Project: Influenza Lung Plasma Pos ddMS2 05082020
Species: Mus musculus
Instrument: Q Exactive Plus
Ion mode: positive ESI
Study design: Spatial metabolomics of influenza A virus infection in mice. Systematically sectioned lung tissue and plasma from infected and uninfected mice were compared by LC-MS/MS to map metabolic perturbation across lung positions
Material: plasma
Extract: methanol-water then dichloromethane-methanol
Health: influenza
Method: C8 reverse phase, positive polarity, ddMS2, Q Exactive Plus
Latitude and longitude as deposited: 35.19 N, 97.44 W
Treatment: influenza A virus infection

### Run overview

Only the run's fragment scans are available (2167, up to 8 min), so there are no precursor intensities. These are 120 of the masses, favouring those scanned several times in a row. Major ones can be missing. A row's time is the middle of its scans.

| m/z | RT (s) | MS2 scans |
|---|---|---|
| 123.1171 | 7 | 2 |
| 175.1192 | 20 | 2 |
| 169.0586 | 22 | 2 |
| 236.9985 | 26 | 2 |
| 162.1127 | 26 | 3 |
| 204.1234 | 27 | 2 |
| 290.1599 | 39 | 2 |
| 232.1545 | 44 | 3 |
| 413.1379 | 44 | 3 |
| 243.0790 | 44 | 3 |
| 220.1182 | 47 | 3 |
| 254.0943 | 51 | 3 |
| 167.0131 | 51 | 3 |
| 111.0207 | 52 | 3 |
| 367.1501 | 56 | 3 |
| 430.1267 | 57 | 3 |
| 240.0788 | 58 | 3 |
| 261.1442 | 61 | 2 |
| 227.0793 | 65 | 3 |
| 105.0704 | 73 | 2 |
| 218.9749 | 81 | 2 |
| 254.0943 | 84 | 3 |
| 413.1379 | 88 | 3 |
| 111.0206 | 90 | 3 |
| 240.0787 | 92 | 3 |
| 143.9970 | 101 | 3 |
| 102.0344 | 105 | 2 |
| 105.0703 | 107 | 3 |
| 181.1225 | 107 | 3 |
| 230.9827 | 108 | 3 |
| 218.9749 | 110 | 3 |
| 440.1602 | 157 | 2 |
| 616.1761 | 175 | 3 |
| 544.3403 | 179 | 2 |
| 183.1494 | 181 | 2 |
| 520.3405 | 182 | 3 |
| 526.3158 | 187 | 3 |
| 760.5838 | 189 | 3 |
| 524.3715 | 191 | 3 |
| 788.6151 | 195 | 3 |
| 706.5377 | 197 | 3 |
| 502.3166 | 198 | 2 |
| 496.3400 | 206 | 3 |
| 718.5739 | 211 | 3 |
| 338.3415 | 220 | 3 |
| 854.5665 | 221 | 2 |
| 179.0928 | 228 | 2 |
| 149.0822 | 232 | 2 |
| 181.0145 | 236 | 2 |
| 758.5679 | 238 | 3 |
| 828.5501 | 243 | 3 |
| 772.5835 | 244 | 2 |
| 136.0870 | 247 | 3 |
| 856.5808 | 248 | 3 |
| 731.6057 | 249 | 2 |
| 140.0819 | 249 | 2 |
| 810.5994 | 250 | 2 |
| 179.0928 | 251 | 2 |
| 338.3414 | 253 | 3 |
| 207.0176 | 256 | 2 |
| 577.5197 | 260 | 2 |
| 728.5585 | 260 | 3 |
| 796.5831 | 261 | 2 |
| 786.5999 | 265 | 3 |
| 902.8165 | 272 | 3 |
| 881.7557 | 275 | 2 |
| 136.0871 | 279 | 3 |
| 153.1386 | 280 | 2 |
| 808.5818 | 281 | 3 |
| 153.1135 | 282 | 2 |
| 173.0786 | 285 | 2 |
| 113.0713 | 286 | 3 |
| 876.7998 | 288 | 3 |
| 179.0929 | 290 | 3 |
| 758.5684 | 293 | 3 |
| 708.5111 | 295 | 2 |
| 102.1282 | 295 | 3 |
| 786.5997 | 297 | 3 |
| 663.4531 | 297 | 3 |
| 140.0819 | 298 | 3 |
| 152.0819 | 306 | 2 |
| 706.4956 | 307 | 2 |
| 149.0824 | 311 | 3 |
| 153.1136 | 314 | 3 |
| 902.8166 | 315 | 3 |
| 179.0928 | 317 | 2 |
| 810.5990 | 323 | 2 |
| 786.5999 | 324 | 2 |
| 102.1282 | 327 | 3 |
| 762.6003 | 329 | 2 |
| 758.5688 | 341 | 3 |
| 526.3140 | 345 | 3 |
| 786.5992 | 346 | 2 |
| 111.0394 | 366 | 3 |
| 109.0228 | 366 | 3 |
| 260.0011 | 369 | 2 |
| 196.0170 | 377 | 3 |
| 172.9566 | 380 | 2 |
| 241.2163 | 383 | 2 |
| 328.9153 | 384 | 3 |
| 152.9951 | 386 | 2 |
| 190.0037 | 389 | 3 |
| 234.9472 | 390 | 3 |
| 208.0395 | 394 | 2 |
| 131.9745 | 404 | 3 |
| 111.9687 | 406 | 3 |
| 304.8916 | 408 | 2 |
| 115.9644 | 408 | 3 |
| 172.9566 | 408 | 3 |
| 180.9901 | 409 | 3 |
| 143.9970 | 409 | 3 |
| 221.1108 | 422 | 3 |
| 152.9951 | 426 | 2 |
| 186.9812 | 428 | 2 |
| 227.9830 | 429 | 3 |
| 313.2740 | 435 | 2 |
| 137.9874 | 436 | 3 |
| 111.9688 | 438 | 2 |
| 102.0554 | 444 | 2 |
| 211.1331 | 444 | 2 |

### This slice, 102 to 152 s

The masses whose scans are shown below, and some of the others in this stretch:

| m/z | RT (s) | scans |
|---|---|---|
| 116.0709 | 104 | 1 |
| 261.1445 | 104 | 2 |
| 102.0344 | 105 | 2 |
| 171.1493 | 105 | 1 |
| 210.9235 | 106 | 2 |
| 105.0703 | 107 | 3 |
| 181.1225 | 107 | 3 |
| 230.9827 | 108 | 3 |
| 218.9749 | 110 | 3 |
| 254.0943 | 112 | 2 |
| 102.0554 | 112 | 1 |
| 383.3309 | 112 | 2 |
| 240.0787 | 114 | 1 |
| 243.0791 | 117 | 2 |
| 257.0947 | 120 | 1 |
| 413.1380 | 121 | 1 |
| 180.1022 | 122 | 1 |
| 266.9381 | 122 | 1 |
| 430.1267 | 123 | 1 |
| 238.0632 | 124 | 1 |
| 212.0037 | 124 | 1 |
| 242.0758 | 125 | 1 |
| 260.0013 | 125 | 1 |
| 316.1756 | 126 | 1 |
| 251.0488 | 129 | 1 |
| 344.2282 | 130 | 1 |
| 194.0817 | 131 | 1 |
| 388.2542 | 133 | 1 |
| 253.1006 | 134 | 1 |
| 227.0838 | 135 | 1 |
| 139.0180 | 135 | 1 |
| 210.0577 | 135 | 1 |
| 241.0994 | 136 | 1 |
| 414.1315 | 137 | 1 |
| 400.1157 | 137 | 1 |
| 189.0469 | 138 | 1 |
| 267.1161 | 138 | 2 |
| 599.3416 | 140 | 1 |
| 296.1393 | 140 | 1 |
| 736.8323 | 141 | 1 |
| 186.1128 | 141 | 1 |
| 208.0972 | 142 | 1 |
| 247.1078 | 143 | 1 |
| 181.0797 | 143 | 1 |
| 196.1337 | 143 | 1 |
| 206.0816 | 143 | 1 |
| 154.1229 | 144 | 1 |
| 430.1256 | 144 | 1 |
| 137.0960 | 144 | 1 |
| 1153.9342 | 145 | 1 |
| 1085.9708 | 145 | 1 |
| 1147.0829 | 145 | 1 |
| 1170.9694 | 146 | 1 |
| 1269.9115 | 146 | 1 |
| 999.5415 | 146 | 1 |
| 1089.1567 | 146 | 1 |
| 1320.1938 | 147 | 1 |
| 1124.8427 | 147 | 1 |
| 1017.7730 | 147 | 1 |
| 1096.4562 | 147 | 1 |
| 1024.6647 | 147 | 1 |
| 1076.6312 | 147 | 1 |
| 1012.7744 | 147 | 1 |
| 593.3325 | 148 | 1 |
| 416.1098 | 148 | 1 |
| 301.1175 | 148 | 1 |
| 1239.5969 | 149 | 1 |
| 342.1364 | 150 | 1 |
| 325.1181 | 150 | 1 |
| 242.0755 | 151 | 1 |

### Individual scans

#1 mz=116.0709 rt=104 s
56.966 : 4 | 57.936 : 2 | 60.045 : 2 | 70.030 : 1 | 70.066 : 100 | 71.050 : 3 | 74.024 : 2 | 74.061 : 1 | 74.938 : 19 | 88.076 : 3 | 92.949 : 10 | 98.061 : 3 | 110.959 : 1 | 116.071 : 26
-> Composition C5H10NO2+; not identified further. Estimated probability 1.00. Likely class: Carboxylic acids and derivatives. May be an in-source fragment.
Peak formulas, by exact mass:
  116.071 precursor
  70.066 C4H8N+ loss of CH2O2

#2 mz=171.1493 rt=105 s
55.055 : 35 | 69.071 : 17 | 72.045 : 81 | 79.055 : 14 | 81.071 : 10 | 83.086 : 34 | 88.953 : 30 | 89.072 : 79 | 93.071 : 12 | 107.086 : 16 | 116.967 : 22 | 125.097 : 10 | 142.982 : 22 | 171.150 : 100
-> Ion C9H19N2O+, likely [M+H]+ of C9H18N2O; structure open. Estimated probability 0.90.
Peak formulas, by exact mass:
  171.150 precursor
  125.097 C8H13O+ loss of CH6N2
  107.086 C8H11+
  93.071 C7H9+
  89.072 C3H9N2O+ loss of C6H10
  83.086 C6H11+ loss of C3H8N2O
  81.071 C6H9+ loss of C3H10N2O
  79.055 C6H7+
  72.045 C3H6NO+ loss of C6H13N
  69.071 C5H9+ loss of C4H10N2O
  55.055 C4H7+ loss of C5H12N2O
Chance of each structure for C9H18N2O [M+H]+:
  3-Cyclohexyl-1,1-dimethylurea, CN(C)C(=O)NC1CCCCC1 (16%)
  something else (84%)

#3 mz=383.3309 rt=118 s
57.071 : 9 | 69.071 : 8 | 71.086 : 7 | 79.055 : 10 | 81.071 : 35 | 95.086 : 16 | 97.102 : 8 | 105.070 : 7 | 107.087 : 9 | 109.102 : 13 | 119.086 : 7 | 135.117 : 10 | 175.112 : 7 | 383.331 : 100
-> Composition C27H43O+; not identified further. Estimated probability 1.00.
Peak formulas, by exact mass:
  383.331 precursor
  175.112 C12H15O+
  135.117 C10H15+
  119.086 C9H11+
  109.102 C8H13+
  107.087 C8H11+
  105.070 C8H9+
  97.102 C7H13+
  95.086 C7H11+
  81.071 C6H9+
  79.055 C6H7+
  71.086 C5H11+
  69.071 C5H9+
  57.071 C4H9+
Chance of each structure for C27H42O [M+H]+:
  CC(C)CCCC(C)C1CCC2C3CCC4=CC(=O)C=CC4(C)C3CCC12C (15%)
  3,5-cholestadien-7-one, CC(C)CCCC(C)C1CCC2C3C(=O)C=C4C=CCCC4(C)C3CCC12C (11%)
  something else (74%)

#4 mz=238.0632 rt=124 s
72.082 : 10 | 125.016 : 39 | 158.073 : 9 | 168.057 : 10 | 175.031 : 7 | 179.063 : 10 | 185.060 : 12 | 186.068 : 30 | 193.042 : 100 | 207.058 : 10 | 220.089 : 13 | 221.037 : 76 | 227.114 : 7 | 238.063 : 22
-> Composition C12H13ClNO2+; not identified further. Estimated probability 0.95.
Peak formulas, by exact mass:
  238.063 precursor
  221.037 C12H10ClO2+ loss of NH3
  193.042 C11H10ClO+ loss of CH3NO
  186.068 C12H10O2+•
  185.060 C9H12ClNO+•
  179.063 C11H12Cl+ loss of CHNO2
  175.031 C11H8Cl+ loss of CH5NO2
  125.016 C7H6Cl+ loss of C5H7NO2
  72.082 C4H10N+ loss of C8H3ClO2

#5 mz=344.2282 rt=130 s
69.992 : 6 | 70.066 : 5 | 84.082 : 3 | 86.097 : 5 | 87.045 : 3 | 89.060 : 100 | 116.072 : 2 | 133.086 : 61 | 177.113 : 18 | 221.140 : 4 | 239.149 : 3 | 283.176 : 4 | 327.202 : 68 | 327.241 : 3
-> heptaethylene glycol, OCCOCCOCCOCCOCCOCCOCCO; C14H30O8, [M+NH4]+. No standard was run. Estimated probability 0.95. Likely class: Organooxygen compounds.
Peak formulas, by exact mass:
  327.202 C14H31O8+ loss of NH3
  177.113 C8H17O4+ from *CCOCCOCCOCCO
  133.086 C6H13O3+ from *CCOCCOCCO
  89.060 C4H9O2+ from *CCOCCO
Chance of each structure for C14H30O8 [M+NH4]+:
  heptaethylene glycol, OCCOCCOCCOCCOCCOCCOCCO (95%)
  something else (5%)

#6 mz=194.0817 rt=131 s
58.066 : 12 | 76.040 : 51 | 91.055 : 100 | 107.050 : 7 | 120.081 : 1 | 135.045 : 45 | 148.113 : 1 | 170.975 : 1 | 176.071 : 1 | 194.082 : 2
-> Phenylacetylglycine, O=C(O)CNC(=O)Cc1ccccc1; C10H11NO3, [M+H]+. No standard was run. Estimated probability 0.93. Likely class: Carboxylic acids and derivatives.
Peak formulas, by exact mass:
  194.082 precursor
  135.045 C8H7O2+ loss of C2H5NO
  107.050 C7H7O+ loss of C3H5NO2
  91.055 C7H7+ benzyl/tropylium
  76.040 C2H6NO2+ loss of C8H6O
  58.066 C3H8N+ loss of C7H4O3
Chance of each structure for C10H11NO3 [M+H]+:
  Phenylacetylglycine, O=C(O)CNC(=O)Cc1ccccc1 (93%)
  something else (7%)

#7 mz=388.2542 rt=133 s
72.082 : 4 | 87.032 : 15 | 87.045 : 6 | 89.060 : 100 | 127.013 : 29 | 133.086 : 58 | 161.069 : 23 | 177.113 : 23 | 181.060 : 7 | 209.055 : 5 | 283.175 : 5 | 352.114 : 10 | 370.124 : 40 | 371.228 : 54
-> Composition C16H38NO9+; not identified further. Estimated probability 0.99. Likely class: Organooxygen compounds.
Peak formulas, by exact mass:
  177.113 C8H17O4+
  133.086 C6H13O3+
  89.060 C4H9O2+
  87.045 C4H7O2+

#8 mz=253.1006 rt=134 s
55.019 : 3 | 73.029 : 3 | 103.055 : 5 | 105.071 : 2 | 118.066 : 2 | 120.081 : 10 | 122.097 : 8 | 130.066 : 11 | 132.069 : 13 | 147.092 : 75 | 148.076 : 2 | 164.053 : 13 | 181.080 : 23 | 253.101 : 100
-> Ion C12H17N2O2S+, likely [M+H]+ of C12H16N2O2S; structure open. Estimated probability 0.89. Likely class: Benzene and substituted derivatives.
Peak formulas, by exact mass:
  253.101 precursor
  181.080 C9H13N2S+ loss of C3H4O2
  164.053 C9H10NS+ loss of C3H7NO2
  147.092 C9H11N2+ loss of C3H6O2S
  132.069 C8H8N2+•
  130.066 C9H8N+ loss of C3H9NO2S
  122.097 C8H12N+ loss of C4H5NO2S
  120.081 C8H10N+ loss of C4H7NO2S
  103.055 C8H7+ loss of C4H10N2O2S
  73.029 C3H5O2+ loss of C9H12N2S
Chance of each structure for C12H16N2O2S [M+H]+:
  Cc1cccc(C)c1N=C(N)SCCC(=O)O (in silico) (17%)
  something else (83%)

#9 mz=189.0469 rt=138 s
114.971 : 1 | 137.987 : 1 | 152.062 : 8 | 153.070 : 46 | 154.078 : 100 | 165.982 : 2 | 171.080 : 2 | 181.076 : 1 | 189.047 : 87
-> Composition C12H10Cl+; not identified further. Estimated probability 0.99.
Peak formulas, by exact mass:
  189.047 precursor
  154.078 C12H10+•
  153.070 C12H9+ loss of HCl
Chance of each structure:
  1-(8-chloronaphthalen-1-yl)ethanol, CC(O)c1cccc2cccc(Cl)c12 as [M+H-H2O]+ (14%)
  Clc1ccc(-c2ccccc2)cc1 as [M+H]+ (5%)
  something else (81%)

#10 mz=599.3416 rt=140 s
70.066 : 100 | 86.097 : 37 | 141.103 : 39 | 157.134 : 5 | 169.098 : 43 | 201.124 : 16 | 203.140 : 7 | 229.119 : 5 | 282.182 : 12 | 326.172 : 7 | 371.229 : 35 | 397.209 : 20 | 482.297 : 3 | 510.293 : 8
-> Ion C27H47N6O9+, likely [M+H]+ of C27H46N6O9; structure open. Estimated probability 0.99. Likely class: Polypeptides.
Peak formulas, by exact mass:
  371.229 C16H35O9+
  203.140 C9H19N2O3+
  201.124 C9H17N2O3+
  169.098 C8H13N2O2+
  157.134 C8H17N2O+
  141.103 C7H13N2O+
  86.097 C5H12N+
  70.066 C4H8N+

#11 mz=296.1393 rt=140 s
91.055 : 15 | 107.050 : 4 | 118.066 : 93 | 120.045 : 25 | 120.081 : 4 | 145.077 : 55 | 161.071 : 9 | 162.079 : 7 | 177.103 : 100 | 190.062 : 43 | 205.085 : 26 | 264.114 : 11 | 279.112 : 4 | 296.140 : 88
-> Best ion formula, uncertain: C17H18N3O2+. This ion alone may not settle the call. Estimated probability 0.64.
Peak formulas, by exact mass:
  296.140 precursor
  264.114 C16H14N3O+ loss of CH4O
  205.085 C10H11N3O2+•
  190.062 C9H8N3O2+ loss of C8H10
  177.103 C10H13N2O+ loss of C7H5NO
  161.071 C9H9N2O+ loss of C8H9NO
  145.077 C9H9N2+ loss of C8H9NO2
  120.081 C8H10N+ loss of C9H8N2O2
  120.045 C7H6NO+ loss of C10H12N2O
  118.066 C8H8N+ loss of C9H10N2O2
  91.055 C7H7+

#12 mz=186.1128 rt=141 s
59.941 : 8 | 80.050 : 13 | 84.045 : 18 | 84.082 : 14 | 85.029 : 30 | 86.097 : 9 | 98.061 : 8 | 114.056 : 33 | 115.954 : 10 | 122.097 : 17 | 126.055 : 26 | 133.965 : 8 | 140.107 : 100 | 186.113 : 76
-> Composition C9H16NO3+; not identified further. Estimated probability 0.99.
Peak formulas, by exact mass:
  186.113 precursor
  140.107 C8H14NO+ loss of CH2O2
  126.055 C6H8NO2+ loss of C3H8O
  122.097 C8H12N+ loss of CH2O2 + H2O
  114.056 C5H8NO2+ loss of C4H8O
  98.061 C5H8NO+ loss of C4H8O2
  86.097 C5H12N+ loss of C4H4O3
  85.029 C4H5O2+ loss of C5H11NO
  84.082 C5H10N+ loss of C4H6O3
  84.045 C4H6NO+ loss of C5H10O2
  80.050 C5H6N+ loss of C4H10O3

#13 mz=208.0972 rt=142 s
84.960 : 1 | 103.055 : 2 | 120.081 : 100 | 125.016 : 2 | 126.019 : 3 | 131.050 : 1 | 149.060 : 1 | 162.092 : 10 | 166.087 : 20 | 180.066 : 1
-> [M+H]+ of N-acetylphenylalanine (C11H13NO3); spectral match. C(C)(=O)NC(Cc1ccccc1)C(=O)O. Belongs to Organic acids and derivatives / Carboxylic acids and derivatives.
Peak formulas, by exact mass:
  166.087 C9H12NO2+ loss of C2H2O
  162.092 C10H12NO+ loss of CH2O2
  149.060 C9H9O2+ from *C(Cc1ccccc1)C(=O)O
  131.050 C9H7O+ loss of C2H7NO2
  120.081 C8H10N+ phenylalanine immonium
  103.055 C8H7+ loss of C3H7NO3

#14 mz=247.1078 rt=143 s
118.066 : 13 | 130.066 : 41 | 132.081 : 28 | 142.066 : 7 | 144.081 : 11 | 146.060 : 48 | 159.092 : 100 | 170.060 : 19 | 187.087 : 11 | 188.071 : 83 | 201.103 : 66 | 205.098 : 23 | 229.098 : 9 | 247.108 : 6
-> N-Acetyltryptophan, C13H14N2O3, [M+H]+, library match (level 2). SMILES CC(=O)NC(Cc1c[nH]c2ccccc12)C(=O)O Regioisomers cannot be ruled out by MS2.
Peak formulas, by exact mass:
  247.108 precursor
  229.098 C13H13N2O2+ loss of H2O
  205.098 C11H13N2O2+ loss of C2H2O
  201.103 C12H13N2O+ loss of CH2O2
  188.071 C11H10NO2+ from *C(Cc1c[nH]c2ccccc12)C(=O)O
  187.087 C11H11N2O+ loss of C2H4O2
  170.060 C11H8NO+ loss of C2H7NO2
  159.092 C10H11N2+ tryptophan immonium
  146.060 C9H8NO+ loss of C4H7NO2
  144.081 C10H10N+ loss of C3H5NO3
  142.066 C10H8N+ loss of C3H7NO3
  132.081 C9H10N+ from *Cc1c[nH]c2ccccc12
  130.066 C9H8N+ indolylmethyl (quinolinium)
  118.066 C8H8N+ from *c1c[nH]c2ccccc12

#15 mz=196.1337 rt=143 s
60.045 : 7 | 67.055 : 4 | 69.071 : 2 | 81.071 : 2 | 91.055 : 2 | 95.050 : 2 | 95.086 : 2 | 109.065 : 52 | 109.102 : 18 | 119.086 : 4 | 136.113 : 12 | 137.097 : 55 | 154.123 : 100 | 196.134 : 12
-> Composition C11H18NO2+; not identified further. Estimated probability 1.00.
Peak formulas, by exact mass:
  196.134 precursor
  154.123 C9H16NO+ loss of C2H2O
  137.097 C9H13O+ loss of C2H5NO
  136.113 C9H14N+ loss of C2H4O2
  109.102 C8H13+ loss of C3H5NO2
  109.065 C7H9O+ loss of C4H9NO
  67.055 C5H7+ loss of C6H11NO2
  60.045 C2H6NO+ loss of C9H12O

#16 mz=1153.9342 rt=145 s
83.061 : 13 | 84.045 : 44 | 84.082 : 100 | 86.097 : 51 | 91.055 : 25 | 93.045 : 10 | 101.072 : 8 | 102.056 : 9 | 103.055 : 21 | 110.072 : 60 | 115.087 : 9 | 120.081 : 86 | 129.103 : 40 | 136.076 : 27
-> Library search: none. No formula scored well. Low-mass fragments fit 129.103 C6H13N2O+, 120.081 C8H10N+, 115.087 C5H11N2O+, 110.072 C5H8N3+, 103.055 C8H7+, 102.056 C4H8NO2+, 101.072 C4H9N2O+, 93.045 C5H5N2+, 91.055 C7H7+, 86.097 C5H12N+, 84.082 C5H10N+, 84.045 C4H6NO+, 83.061 C4H7N2+. Often a marker: 120.081 (phenylalanine immonium), 110.072 (histidine immonium), 91.055 (benzyl or tropylium); isomers are possible.

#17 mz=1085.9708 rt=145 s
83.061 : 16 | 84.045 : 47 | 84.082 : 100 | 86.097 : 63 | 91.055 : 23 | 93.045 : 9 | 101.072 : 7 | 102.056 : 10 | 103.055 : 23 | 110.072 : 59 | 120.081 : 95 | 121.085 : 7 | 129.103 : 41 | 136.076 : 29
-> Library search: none. No formula scored well. Low-mass fragments fit 120.081 C8H10N+, 110.072 C5H8N3+, 103.055 C8H7+, 102.056 C4H8NO2+, 101.072 C4H9N2O+, 93.045 C5H5N2+, 91.055 C7H7+, 86.097 C5H12N+, 84.082 C5H10N+, 84.045 C4H6NO+, 83.061 C4H7N2+. Often a marker: 120.081 (phenylalanine immonium), 110.072 (histidine immonium), 91.055 (benzyl or tropylium); isomers are possible.

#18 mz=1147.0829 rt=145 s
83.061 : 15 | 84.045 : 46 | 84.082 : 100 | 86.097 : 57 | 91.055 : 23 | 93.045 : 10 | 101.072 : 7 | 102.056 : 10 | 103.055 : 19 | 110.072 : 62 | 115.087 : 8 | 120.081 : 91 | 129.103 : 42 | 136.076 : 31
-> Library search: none. No formula scored well. Low-mass fragments fit 136.076 C8H10NO+, 129.103 C6H13N2O+, 120.081 C8H10N+, 115.087 C5H11N2O+, 110.072 C5H8N3+, 103.055 C8H7+, 102.056 C4H8NO2+, 101.072 C4H9N2O+, 93.045 C5H5N2+, 91.055 C7H7+, 86.097 C5H12N+, 84.082 C5H10N+, 84.045 C4H6NO+, 83.061 C4H7N2+. Often a marker: 136.076 (tyrosine immonium), 120.081 (phenylalanine immonium), 110.072 (histidine immonium); isomers are possible.

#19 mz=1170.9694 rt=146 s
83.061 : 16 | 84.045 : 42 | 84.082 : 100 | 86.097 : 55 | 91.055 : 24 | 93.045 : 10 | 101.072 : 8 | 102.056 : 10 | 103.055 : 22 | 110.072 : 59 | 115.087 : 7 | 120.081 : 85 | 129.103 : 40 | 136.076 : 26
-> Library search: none. No formula scored well. Low-mass fragments fit 120.081 C8H10N+, 115.087 C5H11N2O+, 110.072 C5H8N3+, 103.055 C8H7+, 102.056 C4H8NO2+, 101.072 C4H9N2O+, 93.045 C5H5N2+, 91.055 C7H7+, 86.097 C5H12N+, 84.082 C5H10N+, 84.045 C4H6NO+, 83.061 C4H7N2+. Often a marker: 120.081 (phenylalanine immonium), 110.072 (histidine immonium), 91.055 (benzyl or tropylium); isomers are possible.

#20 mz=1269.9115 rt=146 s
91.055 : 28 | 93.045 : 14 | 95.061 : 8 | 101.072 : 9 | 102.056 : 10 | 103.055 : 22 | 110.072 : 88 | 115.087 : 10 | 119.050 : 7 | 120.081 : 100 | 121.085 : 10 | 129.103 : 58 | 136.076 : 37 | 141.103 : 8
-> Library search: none. No formula scored well. Low-mass fragments fit 120.081 C8H10N+, 115.087 C5H11N2O+, 110.072 C5H8N3+, 103.055 C8H7+, 102.056 C4H8NO2+, 101.072 C4H9N2O+, 95.061 C5H7N2+, 93.045 C5H5N2+, 91.055 C7H7+. Often a marker: 120.081 (phenylalanine immonium), 110.072 (histidine immonium), 91.055 (benzyl or tropylium); isomers are possible.

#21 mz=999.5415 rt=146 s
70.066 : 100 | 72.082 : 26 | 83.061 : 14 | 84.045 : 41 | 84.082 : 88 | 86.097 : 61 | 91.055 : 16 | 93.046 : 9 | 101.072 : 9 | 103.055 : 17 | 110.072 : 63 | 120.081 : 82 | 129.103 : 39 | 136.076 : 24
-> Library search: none. No formula scored well. Low-mass fragments fit 129.103 C6H13N2O+, 120.081 C8H10N+, 110.072 C5H8N3+, 103.055 C8H7+, 101.072 C4H9N2O+, 93.046 C5H5N2+, 91.055 C7H7+, 86.097 C5H12N+, 84.082 C5H10N+, 84.045 C4H6NO+, 83.061 C4H7N2+, 72.082 C4H10N+, 70.066 C4H8N+. Often a marker: 120.081 (phenylalanine immonium), 110.072 (histidine immonium), 91.055 (benzyl or tropylium); isomers are possible.

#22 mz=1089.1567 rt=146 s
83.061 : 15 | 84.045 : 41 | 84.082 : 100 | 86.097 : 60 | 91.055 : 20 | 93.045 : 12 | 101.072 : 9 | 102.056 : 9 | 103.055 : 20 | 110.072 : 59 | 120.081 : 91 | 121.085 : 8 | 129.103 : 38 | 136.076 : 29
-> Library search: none. No formula scored well. Low-mass fragments fit 136.076 C8H10NO+, 120.081 C8H10N+, 110.072 C5H8N3+, 103.055 C8H7+, 102.056 C4H8NO2+, 101.072 C4H9N2O+, 93.045 C5H5N2+, 91.055 C7H7+, 86.097 C5H12N+, 84.082 C5H10N+, 84.045 C4H6NO+, 83.061 C4H7N2+. Often a marker: 136.076 (tyrosine immonium), 120.081 (phenylalanine immonium), 110.072 (histidine immonium); isomers are possible.

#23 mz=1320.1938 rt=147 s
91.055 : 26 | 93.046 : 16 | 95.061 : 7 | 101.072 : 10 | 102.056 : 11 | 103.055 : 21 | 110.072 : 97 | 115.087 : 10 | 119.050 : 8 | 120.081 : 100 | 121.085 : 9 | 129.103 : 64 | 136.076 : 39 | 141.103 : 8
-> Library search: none. No formula scored well. Low-mass fragments fit 136.076 C8H10NO+, 129.103 C6H13N2O+, 120.081 C8H10N+, 115.087 C5H11N2O+, 110.072 C5H8N3+, 103.055 C8H7+, 102.056 C4H8NO2+, 101.072 C4H9N2O+, 95.061 C5H7N2+, 93.046 C5H5N2+, 91.055 C7H7+. Often a marker: 136.076 (tyrosine immonium), 120.081 (phenylalanine immonium), 110.072 (histidine immonium); isomers are possible.

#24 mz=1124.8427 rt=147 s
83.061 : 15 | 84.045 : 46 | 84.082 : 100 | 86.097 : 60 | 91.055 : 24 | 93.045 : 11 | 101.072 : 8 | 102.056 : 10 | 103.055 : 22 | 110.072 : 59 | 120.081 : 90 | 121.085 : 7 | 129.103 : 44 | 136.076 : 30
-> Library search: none. No formula scored well. Low-mass fragments fit 136.076 C8H10NO+, 129.103 C6H13N2O+, 120.081 C8H10N+, 110.072 C5H8N3+, 103.055 C8H7+, 102.056 C4H8NO2+, 101.072 C4H9N2O+, 93.045 C5H5N2+, 91.055 C7H7+, 86.097 C5H12N+, 84.082 C5H10N+, 84.045 C4H6NO+, 83.061 C4H7N2+. Often a marker: 136.076 (tyrosine immonium), 120.081 (phenylalanine immonium), 110.072 (histidine immonium); isomers are possible.

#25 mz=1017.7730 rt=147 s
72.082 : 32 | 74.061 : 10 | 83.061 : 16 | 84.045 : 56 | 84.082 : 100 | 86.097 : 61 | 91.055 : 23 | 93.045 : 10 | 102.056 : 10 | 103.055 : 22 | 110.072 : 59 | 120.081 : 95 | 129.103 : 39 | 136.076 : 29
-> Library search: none. No formula scored well. Low-mass fragments fit 129.103 C6H13N2O+, 120.081 C8H10N+, 110.072 C5H8N3+, 103.055 C8H7+, 102.056 C4H8NO2+, 93.045 C5H5N2+, 91.055 C7H7+, 86.097 C5H12N+, 84.082 C5H10N+, 84.045 C4H6NO+, 83.061 C4H7N2+, 74.061 C3H8NO+, 72.082 C4H10N+. Often a marker: 120.081 (phenylalanine immonium), 110.072 (histidine immonium), 91.055 (benzyl or tropylium); isomers are possible.

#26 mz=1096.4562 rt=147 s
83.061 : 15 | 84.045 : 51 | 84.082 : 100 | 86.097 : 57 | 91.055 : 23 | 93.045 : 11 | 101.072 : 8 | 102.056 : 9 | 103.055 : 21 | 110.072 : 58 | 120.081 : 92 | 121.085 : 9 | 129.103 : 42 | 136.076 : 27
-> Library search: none. No formula scored well. Low-mass fragments fit 136.076 C8H10NO+, 129.103 C6H13N2O+, 120.081 C8H10N+, 110.072 C5H8N3+, 103.055 C8H7+, 102.056 C4H8NO2+, 101.072 C4H9N2O+, 93.045 C5H5N2+, 91.055 C7H7+, 86.097 C5H12N+, 84.082 C5H10N+, 84.045 C4H6NO+, 83.061 C4H7N2+. Often a marker: 136.076 (tyrosine immonium), 120.081 (phenylalanine immonium), 110.072 (histidine immonium); isomers are possible.

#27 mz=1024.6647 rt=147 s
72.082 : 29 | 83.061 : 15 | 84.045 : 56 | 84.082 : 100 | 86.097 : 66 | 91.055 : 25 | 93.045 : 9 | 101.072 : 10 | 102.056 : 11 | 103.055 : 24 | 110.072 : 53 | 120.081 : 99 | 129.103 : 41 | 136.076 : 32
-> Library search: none. No formula scored well. Low-mass fragments fit 136.076 C8H10NO+, 120.081 C8H10N+, 110.072 C5H8N3+, 103.055 C8H7+, 102.056 C4H8NO2+, 101.072 C4H9N2O+, 93.045 C5H5N2+, 91.055 C7H7+, 86.097 C5H12N+, 84.082 C5H10N+, 84.045 C4H6NO+, 83.061 C4H7N2+, 72.082 C4H10N+. Often a marker: 136.076 (tyrosine immonium), 120.081 (phenylalanine immonium), 110.072 (histidine immonium); isomers are possible.

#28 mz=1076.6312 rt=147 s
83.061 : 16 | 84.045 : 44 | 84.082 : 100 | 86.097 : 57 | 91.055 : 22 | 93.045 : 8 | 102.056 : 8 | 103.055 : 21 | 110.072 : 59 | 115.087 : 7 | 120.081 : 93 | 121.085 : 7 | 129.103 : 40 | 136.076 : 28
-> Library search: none. No formula scored well. Low-mass fragments fit 136.076 C8H10NO+, 129.103 C6H13N2O+, 120.081 C8H10N+, 115.087 C5H11N2O+, 110.072 C5H8N3+, 103.055 C8H7+, 102.056 C4H8NO2+, 93.045 C5H5N2+, 91.055 C7H7+, 86.097 C5H12N+, 84.082 C5H10N+, 84.045 C4H6NO+, 83.061 C4H7N2+. Often a marker: 136.076 (tyrosine immonium), 120.081 (phenylalanine immonium), 110.072 (histidine immonium); isomers are possible.

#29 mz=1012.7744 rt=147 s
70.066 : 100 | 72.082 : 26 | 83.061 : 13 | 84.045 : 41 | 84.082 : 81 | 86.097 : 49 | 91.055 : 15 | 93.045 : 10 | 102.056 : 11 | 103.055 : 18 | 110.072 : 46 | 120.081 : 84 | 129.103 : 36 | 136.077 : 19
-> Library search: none. No formula scored well. Low-mass fragments fit 136.077 C8H10NO+, 129.103 C6H13N2O+, 120.081 C8H10N+, 110.072 C5H8N3+, 103.055 C8H7+, 102.056 C4H8NO2+, 93.045 C5H5N2+, 91.055 C7H7+, 86.097 C5H12N+, 84.082 C5H10N+, 84.045 C4H6NO+, 83.061 C4H7N2+, 72.082 C4H10N+, 70.066 C4H8N+. Often a marker: 136.077 (tyrosine immonium), 120.081 (phenylalanine immonium), 110.072 (histidine immonium); isomers are possible.

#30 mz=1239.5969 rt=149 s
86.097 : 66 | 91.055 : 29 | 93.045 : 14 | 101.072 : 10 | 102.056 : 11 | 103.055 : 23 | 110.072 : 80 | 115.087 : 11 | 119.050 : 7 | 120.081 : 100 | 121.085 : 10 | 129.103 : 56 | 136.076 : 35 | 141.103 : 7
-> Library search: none. No formula scored well. Low-mass fragments fit 120.081 C8H10N+, 115.087 C5H11N2O+, 110.072 C5H8N3+, 103.055 C8H7+, 102.056 C4H8NO2+, 101.072 C4H9N2O+, 93.045 C5H5N2+, 91.055 C7H7+, 86.097 C5H12N+. Often a marker: 120.081 (phenylalanine immonium), 110.072 (histidine immonium), 91.055 (benzyl or tropylium); isomers are possible.

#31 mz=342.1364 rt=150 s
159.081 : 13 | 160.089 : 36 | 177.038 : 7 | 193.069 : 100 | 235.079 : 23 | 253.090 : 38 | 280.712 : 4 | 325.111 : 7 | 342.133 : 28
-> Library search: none. Formula candidates: C16H24NO5S+, score 0.88. Assuming C16H24NO5S+: assigned ions: 325.111 C16H21O5S+, 253.090 C13H17O3S+, 235.079 C13H15O2S+, 193.069 C11H13OS+, 177.038 C10H9OS+, 159.081 C11H11O+.

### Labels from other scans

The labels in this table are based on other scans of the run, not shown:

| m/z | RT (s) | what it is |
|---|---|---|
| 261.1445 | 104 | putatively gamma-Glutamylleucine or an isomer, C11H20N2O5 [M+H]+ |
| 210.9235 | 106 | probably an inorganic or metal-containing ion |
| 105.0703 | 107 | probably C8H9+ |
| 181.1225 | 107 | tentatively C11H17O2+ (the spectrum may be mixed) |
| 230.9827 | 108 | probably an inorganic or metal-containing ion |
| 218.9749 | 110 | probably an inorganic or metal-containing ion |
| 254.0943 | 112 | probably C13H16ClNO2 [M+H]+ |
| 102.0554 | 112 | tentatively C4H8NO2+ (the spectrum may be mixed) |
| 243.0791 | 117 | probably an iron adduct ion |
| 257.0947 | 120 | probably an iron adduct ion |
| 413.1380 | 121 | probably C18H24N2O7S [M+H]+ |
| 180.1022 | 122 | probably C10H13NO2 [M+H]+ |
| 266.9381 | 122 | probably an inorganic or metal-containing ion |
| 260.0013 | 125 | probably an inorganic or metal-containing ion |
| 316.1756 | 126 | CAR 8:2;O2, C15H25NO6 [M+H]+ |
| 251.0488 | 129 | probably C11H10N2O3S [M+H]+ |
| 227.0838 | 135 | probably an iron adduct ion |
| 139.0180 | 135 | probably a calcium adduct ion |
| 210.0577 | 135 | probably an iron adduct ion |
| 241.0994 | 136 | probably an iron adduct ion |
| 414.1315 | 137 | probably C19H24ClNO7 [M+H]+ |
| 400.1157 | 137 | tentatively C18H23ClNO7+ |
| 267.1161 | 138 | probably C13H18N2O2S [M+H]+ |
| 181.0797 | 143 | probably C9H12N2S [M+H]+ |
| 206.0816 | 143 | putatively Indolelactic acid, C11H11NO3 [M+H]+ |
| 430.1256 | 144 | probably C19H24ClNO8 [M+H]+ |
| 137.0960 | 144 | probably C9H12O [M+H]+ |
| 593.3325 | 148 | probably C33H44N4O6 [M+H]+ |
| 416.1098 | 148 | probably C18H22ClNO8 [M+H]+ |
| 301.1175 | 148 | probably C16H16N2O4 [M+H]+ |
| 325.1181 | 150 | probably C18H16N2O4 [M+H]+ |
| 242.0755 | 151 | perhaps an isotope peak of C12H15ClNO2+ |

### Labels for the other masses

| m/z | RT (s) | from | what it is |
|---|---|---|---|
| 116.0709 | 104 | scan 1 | C5H10NO2+ |
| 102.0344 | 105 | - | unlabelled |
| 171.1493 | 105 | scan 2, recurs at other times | probably C9H18N2O [M+H]+ (perhaps background, or a peak's tail) |
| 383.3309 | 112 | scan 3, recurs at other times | C27H43O+ (perhaps background, or a peak's tail) |
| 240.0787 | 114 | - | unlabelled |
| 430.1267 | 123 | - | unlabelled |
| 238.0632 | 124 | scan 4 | C12H13ClNO2+ |
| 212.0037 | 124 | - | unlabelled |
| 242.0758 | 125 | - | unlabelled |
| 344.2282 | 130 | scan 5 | heptaethylene glycol, C14H30O8 [M+NH4]+, usually a lab contaminant |
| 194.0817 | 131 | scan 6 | Phenylacetylglycine, C10H11NO3 [M+H]+ |
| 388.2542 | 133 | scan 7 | C16H38NO9+ |
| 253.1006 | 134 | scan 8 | probably C12H16N2O2S [M+H]+ |
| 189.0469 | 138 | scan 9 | C12H10Cl+ |
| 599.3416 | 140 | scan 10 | probably C27H46N6O9 [M+H]+ |
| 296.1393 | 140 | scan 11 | tentatively C17H18N3O2+ |
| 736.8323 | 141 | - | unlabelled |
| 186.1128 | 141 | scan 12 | C9H16NO3+ |
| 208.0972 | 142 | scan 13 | putatively N-acetylphenylalanine, C11H13NO3 [M+H]+ |
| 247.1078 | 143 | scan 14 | putatively N-Acetyltryptophan, C13H14N2O3 [M+H]+ |
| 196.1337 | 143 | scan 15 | C11H18NO2+ |
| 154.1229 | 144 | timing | probably [M+NH4]+ of the molecule that gives 137.0960 (C9H12O) |
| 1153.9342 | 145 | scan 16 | unlabelled |
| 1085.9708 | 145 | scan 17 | unlabelled |
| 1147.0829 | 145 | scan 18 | unlabelled |
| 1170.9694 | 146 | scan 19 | unlabelled |
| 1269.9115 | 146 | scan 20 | unlabelled |
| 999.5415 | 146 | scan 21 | unlabelled |
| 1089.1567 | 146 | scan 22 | unlabelled |
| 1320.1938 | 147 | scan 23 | unlabelled |
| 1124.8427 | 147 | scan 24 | unlabelled |
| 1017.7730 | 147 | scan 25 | unlabelled |
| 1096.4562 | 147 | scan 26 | unlabelled |
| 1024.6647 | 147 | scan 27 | unlabelled |
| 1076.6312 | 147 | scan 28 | unlabelled |
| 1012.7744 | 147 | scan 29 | unlabelled |
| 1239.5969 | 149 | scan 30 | unlabelled |
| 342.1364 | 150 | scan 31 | unlabelled |

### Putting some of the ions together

- At 144 s, 2 masses probably come from one molecule, C9H12O: 137.0960 [M+H]+ and 154.1229 [M+NH4]+.